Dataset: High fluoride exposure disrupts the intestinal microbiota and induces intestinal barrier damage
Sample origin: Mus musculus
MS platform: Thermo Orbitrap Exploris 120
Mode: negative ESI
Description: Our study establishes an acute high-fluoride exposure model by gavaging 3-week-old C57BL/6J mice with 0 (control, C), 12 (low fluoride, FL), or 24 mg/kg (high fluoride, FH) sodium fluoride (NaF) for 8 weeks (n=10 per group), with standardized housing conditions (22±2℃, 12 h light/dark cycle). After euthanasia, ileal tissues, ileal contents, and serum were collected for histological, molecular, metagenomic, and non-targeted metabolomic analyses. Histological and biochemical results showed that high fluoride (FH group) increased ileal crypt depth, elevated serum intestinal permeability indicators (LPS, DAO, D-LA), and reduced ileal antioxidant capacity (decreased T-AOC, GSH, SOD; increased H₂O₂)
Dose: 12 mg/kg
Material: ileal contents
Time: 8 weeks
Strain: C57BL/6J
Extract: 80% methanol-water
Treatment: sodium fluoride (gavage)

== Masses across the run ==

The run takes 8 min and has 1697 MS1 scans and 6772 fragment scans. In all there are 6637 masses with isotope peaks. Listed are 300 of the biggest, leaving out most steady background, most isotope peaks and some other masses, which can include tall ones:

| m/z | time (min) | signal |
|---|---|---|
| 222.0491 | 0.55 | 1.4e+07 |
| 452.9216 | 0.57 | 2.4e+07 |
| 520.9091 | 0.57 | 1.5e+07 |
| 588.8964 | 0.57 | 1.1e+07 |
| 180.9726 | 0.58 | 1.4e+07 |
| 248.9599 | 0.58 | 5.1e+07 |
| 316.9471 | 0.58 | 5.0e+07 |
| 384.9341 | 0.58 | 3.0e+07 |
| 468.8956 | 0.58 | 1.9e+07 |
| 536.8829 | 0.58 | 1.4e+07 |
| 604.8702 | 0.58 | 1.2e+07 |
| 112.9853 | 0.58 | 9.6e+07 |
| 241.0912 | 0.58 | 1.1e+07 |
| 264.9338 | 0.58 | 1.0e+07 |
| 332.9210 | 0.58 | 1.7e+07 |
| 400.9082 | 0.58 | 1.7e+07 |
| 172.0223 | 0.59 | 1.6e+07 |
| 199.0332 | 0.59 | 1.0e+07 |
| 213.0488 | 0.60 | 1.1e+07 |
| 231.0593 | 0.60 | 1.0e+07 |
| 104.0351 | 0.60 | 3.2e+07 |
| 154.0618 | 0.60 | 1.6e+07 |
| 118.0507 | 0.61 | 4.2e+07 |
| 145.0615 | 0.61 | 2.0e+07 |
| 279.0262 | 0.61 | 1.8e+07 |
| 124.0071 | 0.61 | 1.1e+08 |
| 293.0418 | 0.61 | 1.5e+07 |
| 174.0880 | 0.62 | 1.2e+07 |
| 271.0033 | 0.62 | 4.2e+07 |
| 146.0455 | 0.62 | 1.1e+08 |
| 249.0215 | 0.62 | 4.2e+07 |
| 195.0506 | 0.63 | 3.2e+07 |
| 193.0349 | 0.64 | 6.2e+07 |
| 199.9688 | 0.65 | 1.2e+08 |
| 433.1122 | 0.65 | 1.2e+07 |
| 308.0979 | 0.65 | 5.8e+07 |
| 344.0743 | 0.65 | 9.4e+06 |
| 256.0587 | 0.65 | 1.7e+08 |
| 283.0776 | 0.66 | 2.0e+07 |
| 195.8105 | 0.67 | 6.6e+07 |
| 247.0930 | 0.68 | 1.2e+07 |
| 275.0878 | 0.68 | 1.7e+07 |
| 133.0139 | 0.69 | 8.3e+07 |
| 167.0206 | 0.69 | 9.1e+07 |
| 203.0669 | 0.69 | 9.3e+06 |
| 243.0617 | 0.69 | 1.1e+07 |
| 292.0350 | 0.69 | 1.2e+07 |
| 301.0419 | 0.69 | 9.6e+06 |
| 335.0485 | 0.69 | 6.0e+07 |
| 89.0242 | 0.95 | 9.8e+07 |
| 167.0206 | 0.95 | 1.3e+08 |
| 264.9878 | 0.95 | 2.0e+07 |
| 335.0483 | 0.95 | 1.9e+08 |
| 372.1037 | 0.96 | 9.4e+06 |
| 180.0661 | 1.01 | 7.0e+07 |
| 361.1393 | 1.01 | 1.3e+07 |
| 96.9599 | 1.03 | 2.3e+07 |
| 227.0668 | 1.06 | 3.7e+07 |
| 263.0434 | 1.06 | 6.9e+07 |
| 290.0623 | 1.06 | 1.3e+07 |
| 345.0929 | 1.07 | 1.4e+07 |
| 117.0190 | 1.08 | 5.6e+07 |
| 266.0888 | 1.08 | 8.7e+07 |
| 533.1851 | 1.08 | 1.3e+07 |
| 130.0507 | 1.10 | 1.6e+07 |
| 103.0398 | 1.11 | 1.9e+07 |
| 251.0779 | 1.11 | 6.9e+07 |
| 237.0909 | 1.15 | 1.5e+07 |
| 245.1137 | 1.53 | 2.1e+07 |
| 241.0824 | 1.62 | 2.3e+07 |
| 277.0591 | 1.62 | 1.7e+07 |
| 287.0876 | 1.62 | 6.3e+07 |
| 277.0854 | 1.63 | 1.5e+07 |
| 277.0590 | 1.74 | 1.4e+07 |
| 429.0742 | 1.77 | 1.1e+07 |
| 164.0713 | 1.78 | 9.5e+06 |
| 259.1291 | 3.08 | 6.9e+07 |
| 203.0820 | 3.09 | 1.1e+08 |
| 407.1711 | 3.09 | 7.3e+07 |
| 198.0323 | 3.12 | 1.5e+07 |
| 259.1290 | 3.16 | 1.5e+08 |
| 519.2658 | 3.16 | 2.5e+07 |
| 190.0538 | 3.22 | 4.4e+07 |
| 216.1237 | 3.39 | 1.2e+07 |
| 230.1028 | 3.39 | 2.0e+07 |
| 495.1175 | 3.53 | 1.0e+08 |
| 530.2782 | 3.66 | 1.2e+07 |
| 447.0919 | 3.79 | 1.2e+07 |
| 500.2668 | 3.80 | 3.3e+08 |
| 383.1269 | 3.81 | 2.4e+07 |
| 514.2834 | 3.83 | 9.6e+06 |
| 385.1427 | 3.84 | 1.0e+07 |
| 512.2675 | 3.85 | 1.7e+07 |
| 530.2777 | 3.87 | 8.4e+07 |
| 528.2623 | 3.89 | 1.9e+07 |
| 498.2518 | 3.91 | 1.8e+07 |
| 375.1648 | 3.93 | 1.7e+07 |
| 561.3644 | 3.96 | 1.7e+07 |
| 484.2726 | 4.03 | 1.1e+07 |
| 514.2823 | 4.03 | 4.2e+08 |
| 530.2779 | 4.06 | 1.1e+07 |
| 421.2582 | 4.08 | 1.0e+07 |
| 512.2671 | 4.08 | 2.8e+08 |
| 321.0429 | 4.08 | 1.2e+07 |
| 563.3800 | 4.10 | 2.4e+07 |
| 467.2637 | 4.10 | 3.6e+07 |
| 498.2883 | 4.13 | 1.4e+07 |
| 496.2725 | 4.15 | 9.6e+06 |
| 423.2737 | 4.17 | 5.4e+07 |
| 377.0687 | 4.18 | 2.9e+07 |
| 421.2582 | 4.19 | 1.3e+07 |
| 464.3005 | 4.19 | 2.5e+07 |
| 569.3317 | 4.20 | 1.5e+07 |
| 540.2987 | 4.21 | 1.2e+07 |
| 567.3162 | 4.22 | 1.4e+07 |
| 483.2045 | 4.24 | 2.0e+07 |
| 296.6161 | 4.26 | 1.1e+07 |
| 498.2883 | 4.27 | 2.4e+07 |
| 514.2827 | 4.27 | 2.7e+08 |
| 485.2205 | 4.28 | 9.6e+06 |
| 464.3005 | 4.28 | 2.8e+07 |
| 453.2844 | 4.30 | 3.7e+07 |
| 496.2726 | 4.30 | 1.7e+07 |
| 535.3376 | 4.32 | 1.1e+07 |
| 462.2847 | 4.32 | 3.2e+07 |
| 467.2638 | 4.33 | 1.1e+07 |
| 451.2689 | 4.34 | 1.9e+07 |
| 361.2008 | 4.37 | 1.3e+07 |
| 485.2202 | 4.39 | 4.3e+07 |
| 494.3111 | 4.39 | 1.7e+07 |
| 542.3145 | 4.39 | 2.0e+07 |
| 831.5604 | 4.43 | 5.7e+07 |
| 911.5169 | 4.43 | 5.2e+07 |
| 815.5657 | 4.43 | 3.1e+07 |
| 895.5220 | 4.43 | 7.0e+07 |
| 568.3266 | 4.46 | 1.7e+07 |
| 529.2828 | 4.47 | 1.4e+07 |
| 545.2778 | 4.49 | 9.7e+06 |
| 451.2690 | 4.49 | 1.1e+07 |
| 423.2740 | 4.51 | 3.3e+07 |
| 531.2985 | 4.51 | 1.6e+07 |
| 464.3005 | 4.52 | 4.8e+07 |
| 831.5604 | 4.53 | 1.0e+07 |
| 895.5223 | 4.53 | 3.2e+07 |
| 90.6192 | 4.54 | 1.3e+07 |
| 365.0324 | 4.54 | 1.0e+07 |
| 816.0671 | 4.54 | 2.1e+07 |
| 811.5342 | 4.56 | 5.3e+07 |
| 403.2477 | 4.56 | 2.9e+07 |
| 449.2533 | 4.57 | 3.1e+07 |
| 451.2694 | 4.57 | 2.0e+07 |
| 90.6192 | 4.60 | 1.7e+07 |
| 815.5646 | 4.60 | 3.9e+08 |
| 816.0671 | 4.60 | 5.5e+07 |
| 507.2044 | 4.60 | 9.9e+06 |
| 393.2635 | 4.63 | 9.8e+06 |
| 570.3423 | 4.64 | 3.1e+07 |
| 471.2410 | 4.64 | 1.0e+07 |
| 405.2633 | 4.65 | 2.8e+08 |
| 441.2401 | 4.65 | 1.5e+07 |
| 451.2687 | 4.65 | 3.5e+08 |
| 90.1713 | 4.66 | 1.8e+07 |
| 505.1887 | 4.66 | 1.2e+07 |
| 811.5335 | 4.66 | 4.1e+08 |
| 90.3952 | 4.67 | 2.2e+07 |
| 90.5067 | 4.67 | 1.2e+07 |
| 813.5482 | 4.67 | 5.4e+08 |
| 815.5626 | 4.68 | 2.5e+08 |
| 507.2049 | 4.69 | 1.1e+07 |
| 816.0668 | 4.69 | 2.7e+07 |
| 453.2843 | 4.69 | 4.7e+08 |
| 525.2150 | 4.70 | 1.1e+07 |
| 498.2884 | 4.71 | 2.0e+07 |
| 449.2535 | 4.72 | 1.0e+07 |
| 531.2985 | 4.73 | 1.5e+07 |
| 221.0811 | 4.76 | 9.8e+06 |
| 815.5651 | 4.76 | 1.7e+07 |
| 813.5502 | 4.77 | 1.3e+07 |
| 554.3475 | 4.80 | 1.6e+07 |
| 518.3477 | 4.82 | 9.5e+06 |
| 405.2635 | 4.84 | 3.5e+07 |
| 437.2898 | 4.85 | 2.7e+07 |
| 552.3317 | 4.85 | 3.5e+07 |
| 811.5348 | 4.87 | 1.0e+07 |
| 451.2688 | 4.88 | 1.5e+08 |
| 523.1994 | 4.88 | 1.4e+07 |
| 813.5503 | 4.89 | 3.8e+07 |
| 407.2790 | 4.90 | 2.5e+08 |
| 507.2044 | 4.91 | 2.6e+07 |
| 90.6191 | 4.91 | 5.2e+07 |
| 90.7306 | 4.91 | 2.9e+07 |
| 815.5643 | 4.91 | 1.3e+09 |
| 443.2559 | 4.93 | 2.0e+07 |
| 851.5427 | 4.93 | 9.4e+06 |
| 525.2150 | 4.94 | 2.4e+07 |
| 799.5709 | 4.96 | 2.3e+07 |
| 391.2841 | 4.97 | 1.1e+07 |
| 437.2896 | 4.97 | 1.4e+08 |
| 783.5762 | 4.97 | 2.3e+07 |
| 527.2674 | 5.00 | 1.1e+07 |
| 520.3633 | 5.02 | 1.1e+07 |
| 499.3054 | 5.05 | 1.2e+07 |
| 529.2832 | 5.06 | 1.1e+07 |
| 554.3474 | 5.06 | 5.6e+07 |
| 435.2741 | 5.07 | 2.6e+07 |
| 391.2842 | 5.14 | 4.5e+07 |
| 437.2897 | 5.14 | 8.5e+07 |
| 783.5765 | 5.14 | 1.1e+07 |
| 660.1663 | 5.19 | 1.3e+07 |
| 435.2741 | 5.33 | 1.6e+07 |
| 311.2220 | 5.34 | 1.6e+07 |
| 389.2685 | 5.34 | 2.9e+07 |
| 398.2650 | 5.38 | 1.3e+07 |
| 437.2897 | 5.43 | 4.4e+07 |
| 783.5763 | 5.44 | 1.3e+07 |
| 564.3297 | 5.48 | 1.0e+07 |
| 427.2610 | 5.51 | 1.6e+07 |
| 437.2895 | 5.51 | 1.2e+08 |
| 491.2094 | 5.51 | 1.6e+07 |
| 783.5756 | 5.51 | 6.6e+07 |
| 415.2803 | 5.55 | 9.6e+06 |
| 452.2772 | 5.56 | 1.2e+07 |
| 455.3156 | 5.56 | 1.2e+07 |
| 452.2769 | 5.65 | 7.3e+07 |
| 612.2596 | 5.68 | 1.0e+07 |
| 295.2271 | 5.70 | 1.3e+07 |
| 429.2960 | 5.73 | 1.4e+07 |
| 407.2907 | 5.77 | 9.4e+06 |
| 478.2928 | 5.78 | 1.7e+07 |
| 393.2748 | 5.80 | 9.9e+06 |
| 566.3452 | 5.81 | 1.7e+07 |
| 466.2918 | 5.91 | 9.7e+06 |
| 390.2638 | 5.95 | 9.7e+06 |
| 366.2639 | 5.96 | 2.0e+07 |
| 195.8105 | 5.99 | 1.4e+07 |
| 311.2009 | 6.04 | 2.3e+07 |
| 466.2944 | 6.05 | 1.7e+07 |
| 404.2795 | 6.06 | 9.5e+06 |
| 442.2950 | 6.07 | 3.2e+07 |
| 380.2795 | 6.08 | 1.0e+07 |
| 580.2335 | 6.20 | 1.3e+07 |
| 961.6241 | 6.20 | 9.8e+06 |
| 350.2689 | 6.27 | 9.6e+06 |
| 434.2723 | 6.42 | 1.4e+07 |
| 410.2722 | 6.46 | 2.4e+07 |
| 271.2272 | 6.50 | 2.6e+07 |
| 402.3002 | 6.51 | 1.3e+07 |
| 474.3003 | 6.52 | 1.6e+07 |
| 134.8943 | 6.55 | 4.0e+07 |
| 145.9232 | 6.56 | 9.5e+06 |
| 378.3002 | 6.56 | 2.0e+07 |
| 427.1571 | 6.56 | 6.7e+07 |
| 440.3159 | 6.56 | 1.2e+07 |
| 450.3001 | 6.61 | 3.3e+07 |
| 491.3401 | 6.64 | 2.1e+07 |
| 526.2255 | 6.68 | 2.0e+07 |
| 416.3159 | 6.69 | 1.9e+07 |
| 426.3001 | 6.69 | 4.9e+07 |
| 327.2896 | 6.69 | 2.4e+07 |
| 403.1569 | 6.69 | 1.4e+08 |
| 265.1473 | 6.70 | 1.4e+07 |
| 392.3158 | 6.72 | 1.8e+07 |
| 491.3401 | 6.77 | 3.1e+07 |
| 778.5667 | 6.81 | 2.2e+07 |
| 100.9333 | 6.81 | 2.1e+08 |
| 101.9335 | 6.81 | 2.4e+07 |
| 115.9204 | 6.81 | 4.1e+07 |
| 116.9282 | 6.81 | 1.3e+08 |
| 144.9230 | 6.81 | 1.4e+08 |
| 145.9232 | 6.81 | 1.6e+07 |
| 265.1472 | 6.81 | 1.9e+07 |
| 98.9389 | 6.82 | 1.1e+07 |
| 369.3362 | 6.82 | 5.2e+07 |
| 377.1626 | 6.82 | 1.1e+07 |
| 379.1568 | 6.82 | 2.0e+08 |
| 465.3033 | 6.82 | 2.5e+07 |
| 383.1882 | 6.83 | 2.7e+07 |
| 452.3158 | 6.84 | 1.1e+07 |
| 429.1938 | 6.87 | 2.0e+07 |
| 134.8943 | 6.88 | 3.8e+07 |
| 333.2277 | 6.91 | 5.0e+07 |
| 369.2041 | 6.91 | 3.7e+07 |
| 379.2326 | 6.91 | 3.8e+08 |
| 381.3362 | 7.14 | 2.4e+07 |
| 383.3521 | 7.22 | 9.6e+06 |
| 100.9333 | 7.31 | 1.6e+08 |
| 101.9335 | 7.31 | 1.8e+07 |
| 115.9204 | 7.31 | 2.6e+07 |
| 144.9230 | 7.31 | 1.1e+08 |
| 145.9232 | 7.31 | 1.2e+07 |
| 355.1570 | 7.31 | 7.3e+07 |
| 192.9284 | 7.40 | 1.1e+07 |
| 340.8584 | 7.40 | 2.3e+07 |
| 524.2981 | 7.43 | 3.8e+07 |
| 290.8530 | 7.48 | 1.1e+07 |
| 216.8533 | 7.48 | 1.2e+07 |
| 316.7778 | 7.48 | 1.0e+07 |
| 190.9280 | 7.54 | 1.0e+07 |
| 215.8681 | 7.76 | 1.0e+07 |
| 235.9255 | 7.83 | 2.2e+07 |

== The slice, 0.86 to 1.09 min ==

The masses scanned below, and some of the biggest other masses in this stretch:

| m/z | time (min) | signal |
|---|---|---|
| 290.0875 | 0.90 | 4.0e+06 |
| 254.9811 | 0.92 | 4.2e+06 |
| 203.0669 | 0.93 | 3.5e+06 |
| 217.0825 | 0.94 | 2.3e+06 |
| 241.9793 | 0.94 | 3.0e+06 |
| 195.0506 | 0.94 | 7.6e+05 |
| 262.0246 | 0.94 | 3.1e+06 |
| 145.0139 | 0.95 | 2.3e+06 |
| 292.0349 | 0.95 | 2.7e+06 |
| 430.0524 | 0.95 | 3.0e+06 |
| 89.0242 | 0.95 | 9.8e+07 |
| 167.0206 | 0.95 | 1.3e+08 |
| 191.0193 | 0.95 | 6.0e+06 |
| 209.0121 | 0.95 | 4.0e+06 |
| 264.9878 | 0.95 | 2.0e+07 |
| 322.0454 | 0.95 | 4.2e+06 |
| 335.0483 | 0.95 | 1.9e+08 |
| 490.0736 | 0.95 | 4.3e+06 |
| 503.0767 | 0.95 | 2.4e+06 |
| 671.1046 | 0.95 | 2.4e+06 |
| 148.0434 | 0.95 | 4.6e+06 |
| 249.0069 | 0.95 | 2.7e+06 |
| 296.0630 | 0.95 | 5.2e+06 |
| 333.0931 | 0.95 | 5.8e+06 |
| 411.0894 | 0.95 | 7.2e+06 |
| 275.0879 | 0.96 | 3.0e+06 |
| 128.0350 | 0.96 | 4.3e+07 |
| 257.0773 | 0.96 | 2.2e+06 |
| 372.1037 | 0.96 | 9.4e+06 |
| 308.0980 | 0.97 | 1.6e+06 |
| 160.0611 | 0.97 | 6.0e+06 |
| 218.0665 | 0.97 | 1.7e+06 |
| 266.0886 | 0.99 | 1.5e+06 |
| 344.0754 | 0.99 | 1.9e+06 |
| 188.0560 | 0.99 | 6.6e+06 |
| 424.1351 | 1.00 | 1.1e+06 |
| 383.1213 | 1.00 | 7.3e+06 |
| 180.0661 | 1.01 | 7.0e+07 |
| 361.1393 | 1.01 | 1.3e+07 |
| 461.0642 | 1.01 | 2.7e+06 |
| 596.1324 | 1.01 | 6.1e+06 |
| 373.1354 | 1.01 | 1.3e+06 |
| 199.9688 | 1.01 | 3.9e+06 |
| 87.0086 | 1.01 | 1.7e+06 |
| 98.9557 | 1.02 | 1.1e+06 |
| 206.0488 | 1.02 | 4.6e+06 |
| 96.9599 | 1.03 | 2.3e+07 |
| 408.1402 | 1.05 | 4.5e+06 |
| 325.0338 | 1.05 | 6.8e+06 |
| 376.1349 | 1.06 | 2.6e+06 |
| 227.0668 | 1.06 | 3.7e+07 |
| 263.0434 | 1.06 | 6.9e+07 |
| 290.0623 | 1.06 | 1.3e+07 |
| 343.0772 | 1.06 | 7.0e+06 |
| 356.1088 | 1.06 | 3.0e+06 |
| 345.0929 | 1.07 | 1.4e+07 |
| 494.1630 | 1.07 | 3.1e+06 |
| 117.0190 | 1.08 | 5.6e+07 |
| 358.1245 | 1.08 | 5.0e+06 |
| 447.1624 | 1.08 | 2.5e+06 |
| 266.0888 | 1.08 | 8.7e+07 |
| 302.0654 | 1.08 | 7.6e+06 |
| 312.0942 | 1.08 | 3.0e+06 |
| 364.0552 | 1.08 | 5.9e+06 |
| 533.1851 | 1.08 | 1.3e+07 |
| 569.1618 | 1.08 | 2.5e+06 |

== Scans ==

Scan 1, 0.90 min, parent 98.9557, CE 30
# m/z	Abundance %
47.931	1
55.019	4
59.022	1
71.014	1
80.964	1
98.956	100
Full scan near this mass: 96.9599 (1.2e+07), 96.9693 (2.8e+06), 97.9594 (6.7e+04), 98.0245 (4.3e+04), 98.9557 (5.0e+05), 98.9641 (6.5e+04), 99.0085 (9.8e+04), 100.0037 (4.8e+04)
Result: Unassigned.

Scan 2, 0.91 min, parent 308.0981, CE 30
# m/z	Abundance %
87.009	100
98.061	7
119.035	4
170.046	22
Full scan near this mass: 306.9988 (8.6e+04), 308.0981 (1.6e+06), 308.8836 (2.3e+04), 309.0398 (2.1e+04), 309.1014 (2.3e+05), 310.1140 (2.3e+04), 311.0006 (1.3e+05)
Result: Putatively N-acetylneuraminate (C11H19NO9, [M-H]-): CC(O)=NC1C(O)CC(O)(C(=O)O)OC1C(O)C(O)CO Alternative with the same formula: Aceneuramic acid (CC(=O)NC(C(O)CC(=O)C(=O)O)C(O)C(O)C(O)CO).
Peak assignments: m/z 170.046 C7H8NO4-; m/z 119.035 C4H7O4-; m/z 98.061 C5H8NO-; m/z 87.009 C3H3O3-

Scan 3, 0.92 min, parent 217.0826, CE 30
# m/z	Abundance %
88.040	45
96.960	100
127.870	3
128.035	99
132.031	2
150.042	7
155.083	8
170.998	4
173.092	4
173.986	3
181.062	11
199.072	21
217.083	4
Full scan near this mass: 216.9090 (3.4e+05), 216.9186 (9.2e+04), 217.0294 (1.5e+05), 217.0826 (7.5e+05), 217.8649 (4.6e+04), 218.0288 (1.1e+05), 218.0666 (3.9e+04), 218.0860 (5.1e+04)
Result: Ion formula C8H13N2O5-; adduct and structure open. Likely class: Carboxylic acids and derivatives.
Peak assignments: m/z 217.083 C8H13N2O5- precursor; m/z 199.072 C8H11N2O4- loss of H2O; m/z 181.062 C8H9N2O3- loss of 2 H2O; m/z 155.083 C7H11N2O2- loss of CH2O3; m/z 128.035 C5H6NO3- loss of C3H7NO2; m/z 88.040 C3H6NO2-

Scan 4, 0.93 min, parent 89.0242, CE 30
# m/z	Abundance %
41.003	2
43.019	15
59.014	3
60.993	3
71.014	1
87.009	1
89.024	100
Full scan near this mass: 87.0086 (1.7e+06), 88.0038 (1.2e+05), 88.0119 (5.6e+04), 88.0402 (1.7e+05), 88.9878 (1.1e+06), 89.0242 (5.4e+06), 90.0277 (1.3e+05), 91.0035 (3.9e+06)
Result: Ion formula C3H5O3-; adduct and structure open.
Peak assignments: m/z 89.024 C3H5O3- precursor; m/z 71.014 C3H3O2- loss of H2O; m/z 60.993 CHO3- loss of C2H4; m/z 59.014 C2H3O2- loss of CH2O; m/z 43.019 C2H3O- loss of CH2O2; m/z 41.003 C2HO- loss of CH4O2

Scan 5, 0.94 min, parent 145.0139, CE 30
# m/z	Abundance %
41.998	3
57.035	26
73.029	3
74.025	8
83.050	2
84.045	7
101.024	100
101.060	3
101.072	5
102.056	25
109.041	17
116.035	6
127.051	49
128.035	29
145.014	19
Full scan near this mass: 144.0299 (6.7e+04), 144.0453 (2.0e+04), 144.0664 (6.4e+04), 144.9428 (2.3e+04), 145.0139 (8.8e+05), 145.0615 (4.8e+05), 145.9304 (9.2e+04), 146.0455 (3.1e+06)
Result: Ion formula C5H5O5-; adduct and structure open.
Peak assignments: m/z 145.014 C5H5O5- precursor; m/z 101.024 C4H5O3- loss of CO2; m/z 57.035 C3H5O- loss of C2O4

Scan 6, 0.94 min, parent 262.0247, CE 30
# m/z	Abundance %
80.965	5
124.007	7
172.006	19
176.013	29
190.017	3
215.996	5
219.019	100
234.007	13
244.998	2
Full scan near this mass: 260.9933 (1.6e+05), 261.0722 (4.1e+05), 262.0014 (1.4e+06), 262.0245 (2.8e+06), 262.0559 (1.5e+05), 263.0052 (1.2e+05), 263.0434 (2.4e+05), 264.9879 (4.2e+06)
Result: Precursor loses HNCO to 219.019. Tentative formulas, best first: C5H14NO7P2- 0.17.

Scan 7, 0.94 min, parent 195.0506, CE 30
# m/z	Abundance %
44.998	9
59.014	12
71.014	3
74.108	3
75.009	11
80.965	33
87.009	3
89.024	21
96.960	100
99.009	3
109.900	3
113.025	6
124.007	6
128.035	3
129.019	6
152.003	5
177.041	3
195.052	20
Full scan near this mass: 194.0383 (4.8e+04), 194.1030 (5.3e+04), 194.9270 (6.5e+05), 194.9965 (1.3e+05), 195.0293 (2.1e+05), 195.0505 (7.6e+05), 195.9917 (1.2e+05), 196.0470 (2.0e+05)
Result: Ion formula C6H11O7-; adduct and structure open. Much of the strong signal is not assigned to this ion. The spectrum may be mixed.

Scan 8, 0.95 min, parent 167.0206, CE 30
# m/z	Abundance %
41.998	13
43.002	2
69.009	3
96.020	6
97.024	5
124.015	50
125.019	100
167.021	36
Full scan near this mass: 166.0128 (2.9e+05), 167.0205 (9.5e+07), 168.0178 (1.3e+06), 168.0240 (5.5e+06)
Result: [M-H]- of C5H4N4O3, probably Uric acid, O=c1[nH]c(=O)c2[nH]c(O)nc2[nH]1. Much of the strong signal is not assigned to this ion.

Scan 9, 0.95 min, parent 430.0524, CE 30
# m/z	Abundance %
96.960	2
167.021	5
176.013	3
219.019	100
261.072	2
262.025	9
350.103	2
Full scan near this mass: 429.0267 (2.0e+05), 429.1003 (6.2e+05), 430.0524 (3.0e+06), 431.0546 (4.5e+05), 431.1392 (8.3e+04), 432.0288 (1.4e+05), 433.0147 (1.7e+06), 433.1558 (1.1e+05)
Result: C10H18N5O10P2- fits the precursor's mass; [M-H]- of C10H19N5O10P2. Structure not assigned.
Peak assignments: m/z 219.019 C4H13O6P2-; m/z 167.021 C5H3N4O3-

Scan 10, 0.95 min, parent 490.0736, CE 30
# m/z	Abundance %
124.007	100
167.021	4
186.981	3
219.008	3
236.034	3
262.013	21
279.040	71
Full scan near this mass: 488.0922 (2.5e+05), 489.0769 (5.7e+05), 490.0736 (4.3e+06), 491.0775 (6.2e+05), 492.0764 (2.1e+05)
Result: Tentative formulas, best first: C21H20N3O7S2- 0.22.

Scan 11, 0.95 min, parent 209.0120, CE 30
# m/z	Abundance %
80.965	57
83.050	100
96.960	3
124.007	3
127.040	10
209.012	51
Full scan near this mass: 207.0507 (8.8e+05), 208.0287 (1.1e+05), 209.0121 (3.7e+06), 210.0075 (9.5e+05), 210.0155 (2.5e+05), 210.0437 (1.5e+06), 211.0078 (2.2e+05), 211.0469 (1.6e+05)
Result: Likely formula C6H10O6S ([M-H]-, ion C6H9O6S-).
Peak assignments: m/z 209.012 C6H9O6S- precursor; m/z 127.040 C6H7O3- loss of H2O3S; m/z 83.050 C5H7O-; m/z 80.965 HO3S-

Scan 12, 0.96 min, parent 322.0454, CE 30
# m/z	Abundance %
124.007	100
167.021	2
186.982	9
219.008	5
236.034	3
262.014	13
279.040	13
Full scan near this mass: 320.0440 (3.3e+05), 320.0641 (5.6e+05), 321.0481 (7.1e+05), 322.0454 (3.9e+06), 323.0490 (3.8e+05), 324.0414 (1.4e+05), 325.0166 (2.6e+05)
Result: Probably not a sample metabolite as such: calcium adduct ion, CaC9H16NO9-.

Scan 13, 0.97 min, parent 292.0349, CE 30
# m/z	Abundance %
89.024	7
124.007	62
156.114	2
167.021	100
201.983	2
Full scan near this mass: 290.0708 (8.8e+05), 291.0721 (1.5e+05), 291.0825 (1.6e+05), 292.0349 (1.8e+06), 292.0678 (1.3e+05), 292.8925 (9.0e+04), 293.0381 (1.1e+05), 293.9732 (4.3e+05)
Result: Formula only (level 4): C7H11N5O6S, [M-H]-.
Peak assignments: m/z 167.021 C5H3N4O3-; m/z 124.007 C2H6NO3S-; m/z 89.024 C3H5O3-

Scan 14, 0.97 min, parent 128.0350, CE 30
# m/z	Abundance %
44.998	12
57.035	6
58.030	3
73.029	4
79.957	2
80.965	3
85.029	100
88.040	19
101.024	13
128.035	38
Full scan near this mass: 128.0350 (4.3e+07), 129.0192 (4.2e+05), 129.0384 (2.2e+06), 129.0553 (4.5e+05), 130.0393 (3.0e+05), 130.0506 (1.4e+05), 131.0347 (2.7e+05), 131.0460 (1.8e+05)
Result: Ion formula C5H6NO3-; adduct and structure open.
Peak assignments: m/z 128.035 C5H6NO3- precursor; m/z 101.024 C4H5O3- loss of HCN; m/z 85.029 C4H5O2- loss of HNCO; m/z 73.029 C3H5O2- loss of C2HNO; m/z 57.035 C3H5O- loss of C2HNO2; m/z 44.998 CHO2- loss of C4H5NO

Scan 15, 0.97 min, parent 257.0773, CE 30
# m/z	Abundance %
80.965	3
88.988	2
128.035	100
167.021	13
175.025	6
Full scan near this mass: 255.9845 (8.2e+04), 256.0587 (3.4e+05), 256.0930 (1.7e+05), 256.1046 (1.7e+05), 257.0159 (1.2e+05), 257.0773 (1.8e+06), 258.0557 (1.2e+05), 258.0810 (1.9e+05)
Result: Ion formula C10H13N2O6-; adduct and structure open. Likely class: Carboxylic acids and derivatives.
Peak assignments: m/z 175.025 C6H7O6- loss of C4H6N2; m/z 128.035 C5H6NO3-

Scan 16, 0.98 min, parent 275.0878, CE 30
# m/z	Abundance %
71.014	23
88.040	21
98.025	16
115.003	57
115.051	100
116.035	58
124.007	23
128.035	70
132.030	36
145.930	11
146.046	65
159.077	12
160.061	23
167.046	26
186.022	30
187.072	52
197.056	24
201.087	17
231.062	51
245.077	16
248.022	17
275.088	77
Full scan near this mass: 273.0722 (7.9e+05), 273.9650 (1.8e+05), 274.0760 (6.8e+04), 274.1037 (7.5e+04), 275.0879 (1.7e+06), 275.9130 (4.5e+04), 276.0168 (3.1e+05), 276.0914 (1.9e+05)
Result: Likely formula C10H16N2O7 ([M-H]-, ion C10H15N2O7-).
Peak assignments: m/z 275.088 C10H15N2O7- precursor; m/z 245.077 C9H13N2O6- loss of CH2O; m/z 231.062 C8H11N2O6- loss of C2H4O; m/z 201.087 C8H13N2O4- loss of C2H2O3; m/z 197.056 C8H9N2O4- loss of C2H6O3; m/z 187.072 C7H11N2O4- loss of C3H4O3; m/z 167.046 C7H7N2O3-; m/z 160.061 C6H10NO4-; m/z 159.077 C6H11N2O3-; m/z 146.046 C5H8NO4-; m/z 132.030 C4H6NO4-; m/z 128.035 C5H6NO3-; m/z 116.035 C4H6NO3-; m/z 115.051 C4H7N2O2-; m/z 115.003 C4H3O4-; m/z 98.025 C4H4NO2-; m/z 88.040 C3H6NO2-; m/z 71.014 C3H3O2-
Ranked candidates for C10H16N2O7 [M-H]-: CC(=O)NC(CO)C(=O)NC(CCC(=O)O)C(=O)O (in silico): 0.06; CC(=O)NC(C(=O)NC(CC(=O)O)C(=O)O)C(C)O (in silico): 0.04; something else: 0.90

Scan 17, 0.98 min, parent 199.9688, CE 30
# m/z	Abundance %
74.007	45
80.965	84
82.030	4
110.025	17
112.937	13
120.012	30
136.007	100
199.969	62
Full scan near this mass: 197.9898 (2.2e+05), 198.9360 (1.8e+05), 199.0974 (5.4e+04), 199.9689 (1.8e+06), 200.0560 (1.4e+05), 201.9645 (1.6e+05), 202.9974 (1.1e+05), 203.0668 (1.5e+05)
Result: C3H7NO5S2, seen as [M-H]-. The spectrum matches Cysteine-S-sulfate, OS(=O)(=O)SCC(N)C(=O)O (MSI level 2). Regioisomers cannot be ruled out by MS2.
Peak assignments: m/z 199.969 C3H6NO5S2- precursor; m/z 136.007 C3H6NO3S- loss of O2S; m/z 120.012 C3H6NO2S- loss of SO3; m/z 112.937 HO3S2- loss of C3H5NO2; m/z 80.965 HO3S-; m/z 74.007 C2H4NS-

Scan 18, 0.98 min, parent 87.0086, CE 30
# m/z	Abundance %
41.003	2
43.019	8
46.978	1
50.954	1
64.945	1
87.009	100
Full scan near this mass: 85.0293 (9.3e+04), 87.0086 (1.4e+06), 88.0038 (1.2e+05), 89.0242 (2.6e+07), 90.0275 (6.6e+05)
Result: Ion formula C3H3O3-; adduct and structure open.
Peak assignments: m/z 87.009 C3H3O3- precursor; m/z 43.019 C2H3O- loss of CO2; m/z 41.003 C2HO- loss of CH2O2

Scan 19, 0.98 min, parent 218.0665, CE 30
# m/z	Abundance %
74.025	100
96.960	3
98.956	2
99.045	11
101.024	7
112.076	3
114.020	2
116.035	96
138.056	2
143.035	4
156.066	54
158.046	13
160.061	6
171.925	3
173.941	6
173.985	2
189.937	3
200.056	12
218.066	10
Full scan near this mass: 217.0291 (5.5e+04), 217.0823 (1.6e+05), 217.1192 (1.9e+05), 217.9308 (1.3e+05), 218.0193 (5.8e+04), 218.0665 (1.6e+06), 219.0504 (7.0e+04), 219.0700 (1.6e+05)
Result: Ion formula C8H12NO6-; adduct and structure open. Likely class: Carboxylic acids and derivatives.
Peak assignments: m/z 218.066 C8H12NO6- precursor; m/z 200.056 C8H10NO5- loss of H2O; m/z 160.061 C6H10NO4- loss of C2H2O2; m/z 158.046 C6H8NO4- loss of C2H4O2; m/z 156.066 C7H10NO3- loss of CH2O3; m/z 143.035 C6H7O4- loss of C2H5NO2; m/z 116.035 C4H6NO3-; m/z 101.024 C4H5O3-; m/z 99.045 C5H7O2-; m/z 74.025 C2H4NO2-

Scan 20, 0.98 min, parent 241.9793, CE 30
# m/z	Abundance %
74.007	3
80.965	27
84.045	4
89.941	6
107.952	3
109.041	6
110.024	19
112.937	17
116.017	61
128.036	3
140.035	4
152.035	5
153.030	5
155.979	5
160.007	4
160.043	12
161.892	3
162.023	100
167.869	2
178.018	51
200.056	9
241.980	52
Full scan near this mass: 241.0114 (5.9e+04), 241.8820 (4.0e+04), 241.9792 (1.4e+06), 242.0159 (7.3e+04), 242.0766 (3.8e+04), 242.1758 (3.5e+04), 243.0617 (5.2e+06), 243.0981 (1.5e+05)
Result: Likely formula C5H9NO6S2 ([M-H]-, ion C5H8NO6S2-). Likely class: Carboxylic acids and derivatives.
Peak assignments: m/z 241.980 C5H8NO6S2- precursor; m/z 178.018 C5H8NO4S- loss of O2S; m/z 162.023 C5H8NO3S- loss of SO3; m/z 160.007 C5H6NO3S- loss of H2O3S; m/z 155.979 C2H6NO3S2- loss of C3H2O3; m/z 116.017 C4H6NOS-; m/z 112.937 HO3S2-; m/z 110.024 C5H4NO2-; m/z 80.965 HO3S-
Ranked candidates for C5H9NO6S2 [M-H]-: CC(=O)NC(CSS(=O)(=O)O)C(=O)O (in silico): 0.22; something else: 0.78

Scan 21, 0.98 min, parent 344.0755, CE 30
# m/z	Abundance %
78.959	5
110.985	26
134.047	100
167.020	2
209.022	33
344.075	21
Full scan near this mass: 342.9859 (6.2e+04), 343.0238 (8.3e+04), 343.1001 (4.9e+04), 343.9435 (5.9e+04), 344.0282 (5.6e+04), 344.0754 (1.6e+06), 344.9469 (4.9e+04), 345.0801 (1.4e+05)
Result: Ion formula C11H15N5O6P-; adduct and structure open.
Peak assignments: m/z 344.075 C11H15N5O6P- precursor; m/z 209.022 C6H10O6P-; m/z 134.047 C5H4N5-; m/z 110.985 CH4O4P-; m/z 78.959 O3P-

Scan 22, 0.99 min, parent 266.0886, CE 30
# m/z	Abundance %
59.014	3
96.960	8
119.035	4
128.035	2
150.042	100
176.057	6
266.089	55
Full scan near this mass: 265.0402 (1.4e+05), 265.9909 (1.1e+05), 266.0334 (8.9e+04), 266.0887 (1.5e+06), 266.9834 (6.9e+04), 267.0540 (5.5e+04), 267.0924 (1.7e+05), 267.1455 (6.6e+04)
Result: [M-H]- of C10H13N5O4, probably 2'-Deoxyguanosine, N=c1nc(O)c2ncn(C3CC(O)C(CO)O3)c2[nH]1.
Peak assignments: m/z 266.089 C10H12N5O4- precursor; m/z 176.057 C7H6N5O- loss of C3H6O3; m/z 150.042 C5H4N5O- (*n1cnc2c(O)nc(=N)[nH]c21); m/z 119.035 C4H7O4-
Ranked candidates for C10H13N5O4 [M-H]-: 2'-Deoxyguanosine, N=c1nc(O)c2ncn(C3CC(O)C(CO)O3)c2[nH]1: 0.78; something else: 0.22

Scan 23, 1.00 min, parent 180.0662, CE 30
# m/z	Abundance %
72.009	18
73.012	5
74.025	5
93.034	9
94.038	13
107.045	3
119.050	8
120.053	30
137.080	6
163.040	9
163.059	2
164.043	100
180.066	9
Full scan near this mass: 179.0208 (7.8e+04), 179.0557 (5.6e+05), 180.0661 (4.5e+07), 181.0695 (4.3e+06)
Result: Ion formula C9H10NO3-; adduct and structure open. Much of the strong signal is not assigned to this ion.

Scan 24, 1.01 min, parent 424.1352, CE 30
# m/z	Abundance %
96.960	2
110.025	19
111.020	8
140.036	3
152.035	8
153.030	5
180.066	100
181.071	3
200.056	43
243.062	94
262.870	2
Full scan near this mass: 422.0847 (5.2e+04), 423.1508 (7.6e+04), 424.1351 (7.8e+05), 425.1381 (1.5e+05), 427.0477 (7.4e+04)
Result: Best formula C18H23N3O9 as [M-H]-; not identified further.
Peak assignments: m/z 243.062 C9H11N2O6-; m/z 200.056 C8H10NO5-; m/z 180.066 C9H10NO3-; m/z 153.030 C6H5N2O3-; m/z 152.035 C7H6NO3-; m/z 111.020 C4H3N2O2-; m/z 110.025 C5H4NO2-

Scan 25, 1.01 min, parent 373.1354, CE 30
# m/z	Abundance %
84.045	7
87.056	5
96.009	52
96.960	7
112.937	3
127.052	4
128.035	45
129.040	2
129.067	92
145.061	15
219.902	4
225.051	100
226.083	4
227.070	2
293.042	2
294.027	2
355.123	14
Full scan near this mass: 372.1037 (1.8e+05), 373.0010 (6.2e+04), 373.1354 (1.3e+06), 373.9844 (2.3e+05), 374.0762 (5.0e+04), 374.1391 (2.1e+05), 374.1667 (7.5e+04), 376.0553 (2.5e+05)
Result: Likely formula C14H22N4O8 ([M-H]-, ion C14H21N4O8-).
Peak assignments: m/z 225.051 C9H9N2O5-; m/z 145.061 C5H9N2O3-; m/z 129.067 C5H9N2O2-; m/z 128.035 C5H6NO3-; m/z 96.009 C4H2NO2-; m/z 87.056 C3H7N2O-; m/z 84.045 C4H6NO-
Ranked candidates for C14H22N4O8 [M-H]-: CC(=O)NC(C)C(=O)NC(CC(=O)O)C(=O)NC(CCC(N)=O)C(=O)O (in silico): 0.16; NC(=O)CCC(NC(=O)C(CC(=O)O)NC(=O)C1CC(O)CN1)C(=O)O (in silico): 0.04; something else: 0.80

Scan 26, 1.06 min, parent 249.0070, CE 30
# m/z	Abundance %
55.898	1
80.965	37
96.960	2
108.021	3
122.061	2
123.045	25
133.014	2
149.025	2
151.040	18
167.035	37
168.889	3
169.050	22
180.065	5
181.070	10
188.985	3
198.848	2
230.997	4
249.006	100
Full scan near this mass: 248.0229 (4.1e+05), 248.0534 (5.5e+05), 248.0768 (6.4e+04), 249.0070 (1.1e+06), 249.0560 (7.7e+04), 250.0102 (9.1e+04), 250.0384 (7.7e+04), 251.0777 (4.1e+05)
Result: Likely formula C8H10O7S ([M-H]-, ion C8H9O7S-).
Peak assignments: m/z 249.006 C8H9O7S- precursor; m/z 230.997 C8H7O6S- loss of H2O; m/z 188.985 C6H5O5S- loss of C2H4O2; m/z 169.050 C8H9O4- loss of SO3; m/z 167.035 C8H7O4- loss of H2O3S; m/z 151.040 C8H7O3- loss of H2O4S; m/z 149.025 C8H5O3-; m/z 133.014 C4H5O5-; m/z 123.045 C7H7O2-; m/z 96.960 HO4S-; m/z 80.965 HO3S-

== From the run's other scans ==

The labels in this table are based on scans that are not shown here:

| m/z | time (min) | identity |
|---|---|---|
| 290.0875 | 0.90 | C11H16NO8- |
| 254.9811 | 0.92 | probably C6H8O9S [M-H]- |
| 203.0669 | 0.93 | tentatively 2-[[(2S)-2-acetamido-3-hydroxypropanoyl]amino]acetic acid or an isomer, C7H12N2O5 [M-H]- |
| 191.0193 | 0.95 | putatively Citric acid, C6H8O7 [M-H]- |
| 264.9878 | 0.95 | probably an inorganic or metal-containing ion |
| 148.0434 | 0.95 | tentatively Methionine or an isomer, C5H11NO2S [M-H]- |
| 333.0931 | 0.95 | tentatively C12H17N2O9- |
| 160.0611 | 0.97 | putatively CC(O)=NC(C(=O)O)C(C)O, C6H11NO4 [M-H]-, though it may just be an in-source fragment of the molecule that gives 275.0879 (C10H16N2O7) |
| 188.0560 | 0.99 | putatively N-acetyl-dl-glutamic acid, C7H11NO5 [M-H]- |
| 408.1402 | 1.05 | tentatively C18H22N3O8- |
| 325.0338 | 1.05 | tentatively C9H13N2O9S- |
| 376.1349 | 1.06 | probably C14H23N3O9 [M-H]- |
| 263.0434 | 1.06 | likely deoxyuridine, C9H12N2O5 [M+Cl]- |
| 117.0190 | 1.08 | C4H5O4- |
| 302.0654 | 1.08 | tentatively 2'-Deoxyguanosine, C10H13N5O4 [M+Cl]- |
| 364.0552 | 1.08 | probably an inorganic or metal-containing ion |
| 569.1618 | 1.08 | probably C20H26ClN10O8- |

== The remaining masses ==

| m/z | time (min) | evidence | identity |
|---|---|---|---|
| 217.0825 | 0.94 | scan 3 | C8H13N2O5- |
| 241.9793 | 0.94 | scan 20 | probably C5H9NO6S2 [M-H]- |
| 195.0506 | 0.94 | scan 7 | probably C6H11O7- (the spectrum may be mixed) |
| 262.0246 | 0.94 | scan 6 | unlabelled |
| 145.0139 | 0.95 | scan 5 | C5H5O5- |
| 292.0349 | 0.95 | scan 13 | probably C7H11N5O6S [M-H]- |
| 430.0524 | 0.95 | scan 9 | probably C10H19N5O10P2 [M-H]- |
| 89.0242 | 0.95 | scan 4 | C3H5O3- |
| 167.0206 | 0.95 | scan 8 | likely Uric acid, C5H4N4O3 [M-H]- (the spectrum may be mixed) |
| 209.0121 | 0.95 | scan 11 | probably C6H10O6S [M-H]- |
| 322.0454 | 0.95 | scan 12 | probably a calcium adduct ion |
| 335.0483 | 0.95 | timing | probably [2M-H]- of the molecule that gives 167.0206 (likely Uric acid) |
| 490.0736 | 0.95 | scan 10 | unlabelled |
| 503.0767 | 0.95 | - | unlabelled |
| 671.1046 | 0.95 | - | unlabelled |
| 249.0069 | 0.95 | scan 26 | probably C8H10O7S [M-H]- |
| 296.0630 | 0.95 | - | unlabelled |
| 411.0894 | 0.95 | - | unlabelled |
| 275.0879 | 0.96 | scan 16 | probably C10H16N2O7 [M-H]- |
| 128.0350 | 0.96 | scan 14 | C5H6NO3- |
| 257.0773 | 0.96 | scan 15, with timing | probably [M-H-H2O]- of the molecule that gives 275.0879 (C10H16N2O7) |
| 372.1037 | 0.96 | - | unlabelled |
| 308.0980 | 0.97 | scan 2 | putatively N-acetylneuraminate or an isomer, C11H19NO9 [M-H]- |
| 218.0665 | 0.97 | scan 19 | C8H12NO6- |
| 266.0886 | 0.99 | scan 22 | likely 2'-Deoxyguanosine, C10H13N5O4 [M-H]- |
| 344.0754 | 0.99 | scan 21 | C11H15N5O6P- |
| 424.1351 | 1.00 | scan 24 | probably C18H23N3O9 [M-H]- |
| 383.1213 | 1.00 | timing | probably [2M+Na-2H]- of the molecule that gives 180.0661 (C9H11NO3) |
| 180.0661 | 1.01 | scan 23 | probably C9H10NO3- (the spectrum may be mixed), which with 361.1393 and 383.1213 fits [M-H]- of C9H11NO3 |
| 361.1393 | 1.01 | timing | probably [2M-H]- of the molecule that gives 180.0661 (C9H11NO3) |
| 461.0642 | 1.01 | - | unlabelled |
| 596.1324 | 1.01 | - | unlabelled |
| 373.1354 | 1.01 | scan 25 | probably C14H22N4O8 [M-H]- |
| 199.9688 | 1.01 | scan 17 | putatively Cysteine-S-sulfate, C3H7NO5S2 [M-H]- |
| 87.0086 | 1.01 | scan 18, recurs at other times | C3H3O3- (perhaps background, or a peak's tail) |
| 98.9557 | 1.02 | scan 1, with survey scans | probably an isotope peak of 96.9599 |
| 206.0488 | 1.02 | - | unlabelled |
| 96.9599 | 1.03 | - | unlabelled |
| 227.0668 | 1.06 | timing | probably [M-H]- of the molecule that gives 263.0434 (likely deoxyuridine) |
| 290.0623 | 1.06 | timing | probably [M+NO3]- of the molecule that gives 263.0434 (likely deoxyuridine) |
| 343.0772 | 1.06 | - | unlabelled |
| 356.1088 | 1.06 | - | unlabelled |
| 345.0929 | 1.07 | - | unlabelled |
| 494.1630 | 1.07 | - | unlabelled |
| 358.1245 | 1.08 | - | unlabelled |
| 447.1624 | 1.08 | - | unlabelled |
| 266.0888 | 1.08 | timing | probably [M-H]- of the molecule that gives 302.0654 (tentatively 2'-Deoxyguanosine) |
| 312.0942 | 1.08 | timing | probably [M+HCOO]- of the molecule that gives 302.0654 (tentatively 2'-Deoxyguanosine) |
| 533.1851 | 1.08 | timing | probably [2M-H]- of the molecule that gives 302.0654 (tentatively 2'-Deoxyguanosine) |

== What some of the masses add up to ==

- At 0.95 min, 2 masses probably come from one molecule, likely Uric acid (C5H4N4O3): 167.0206 [M-H]- and 335.0483 [2M-H]-.
- At 0.96 min, 2 masses probably come from one molecule, C10H16N2O7: 275.0879 [M-H]- and 257.0773 [M-H-H2O]-.
- At 1.01 min, 3 masses probably come from one molecule, C9H11NO3: 180.0661 [M-H]-, 361.1393 [2M-H]- and 383.1213 [2M+Na-2H]-.
- At 1.06 min, 3 masses probably come from one molecule, likely deoxyuridine (C9H12N2O5): 263.0434 [M+Cl]-, 227.0668 [M-H]- and 290.0623 [M+NO3]-.
- At 1.08 min, 4 masses probably come from one molecule, tentatively 2'-Deoxyguanosine (C10H13N5O4): 302.0654 [M+Cl]-, 266.0888 [M-H]-, 312.0942 [M+HCOO]- and 533.1851 [2M-H]-.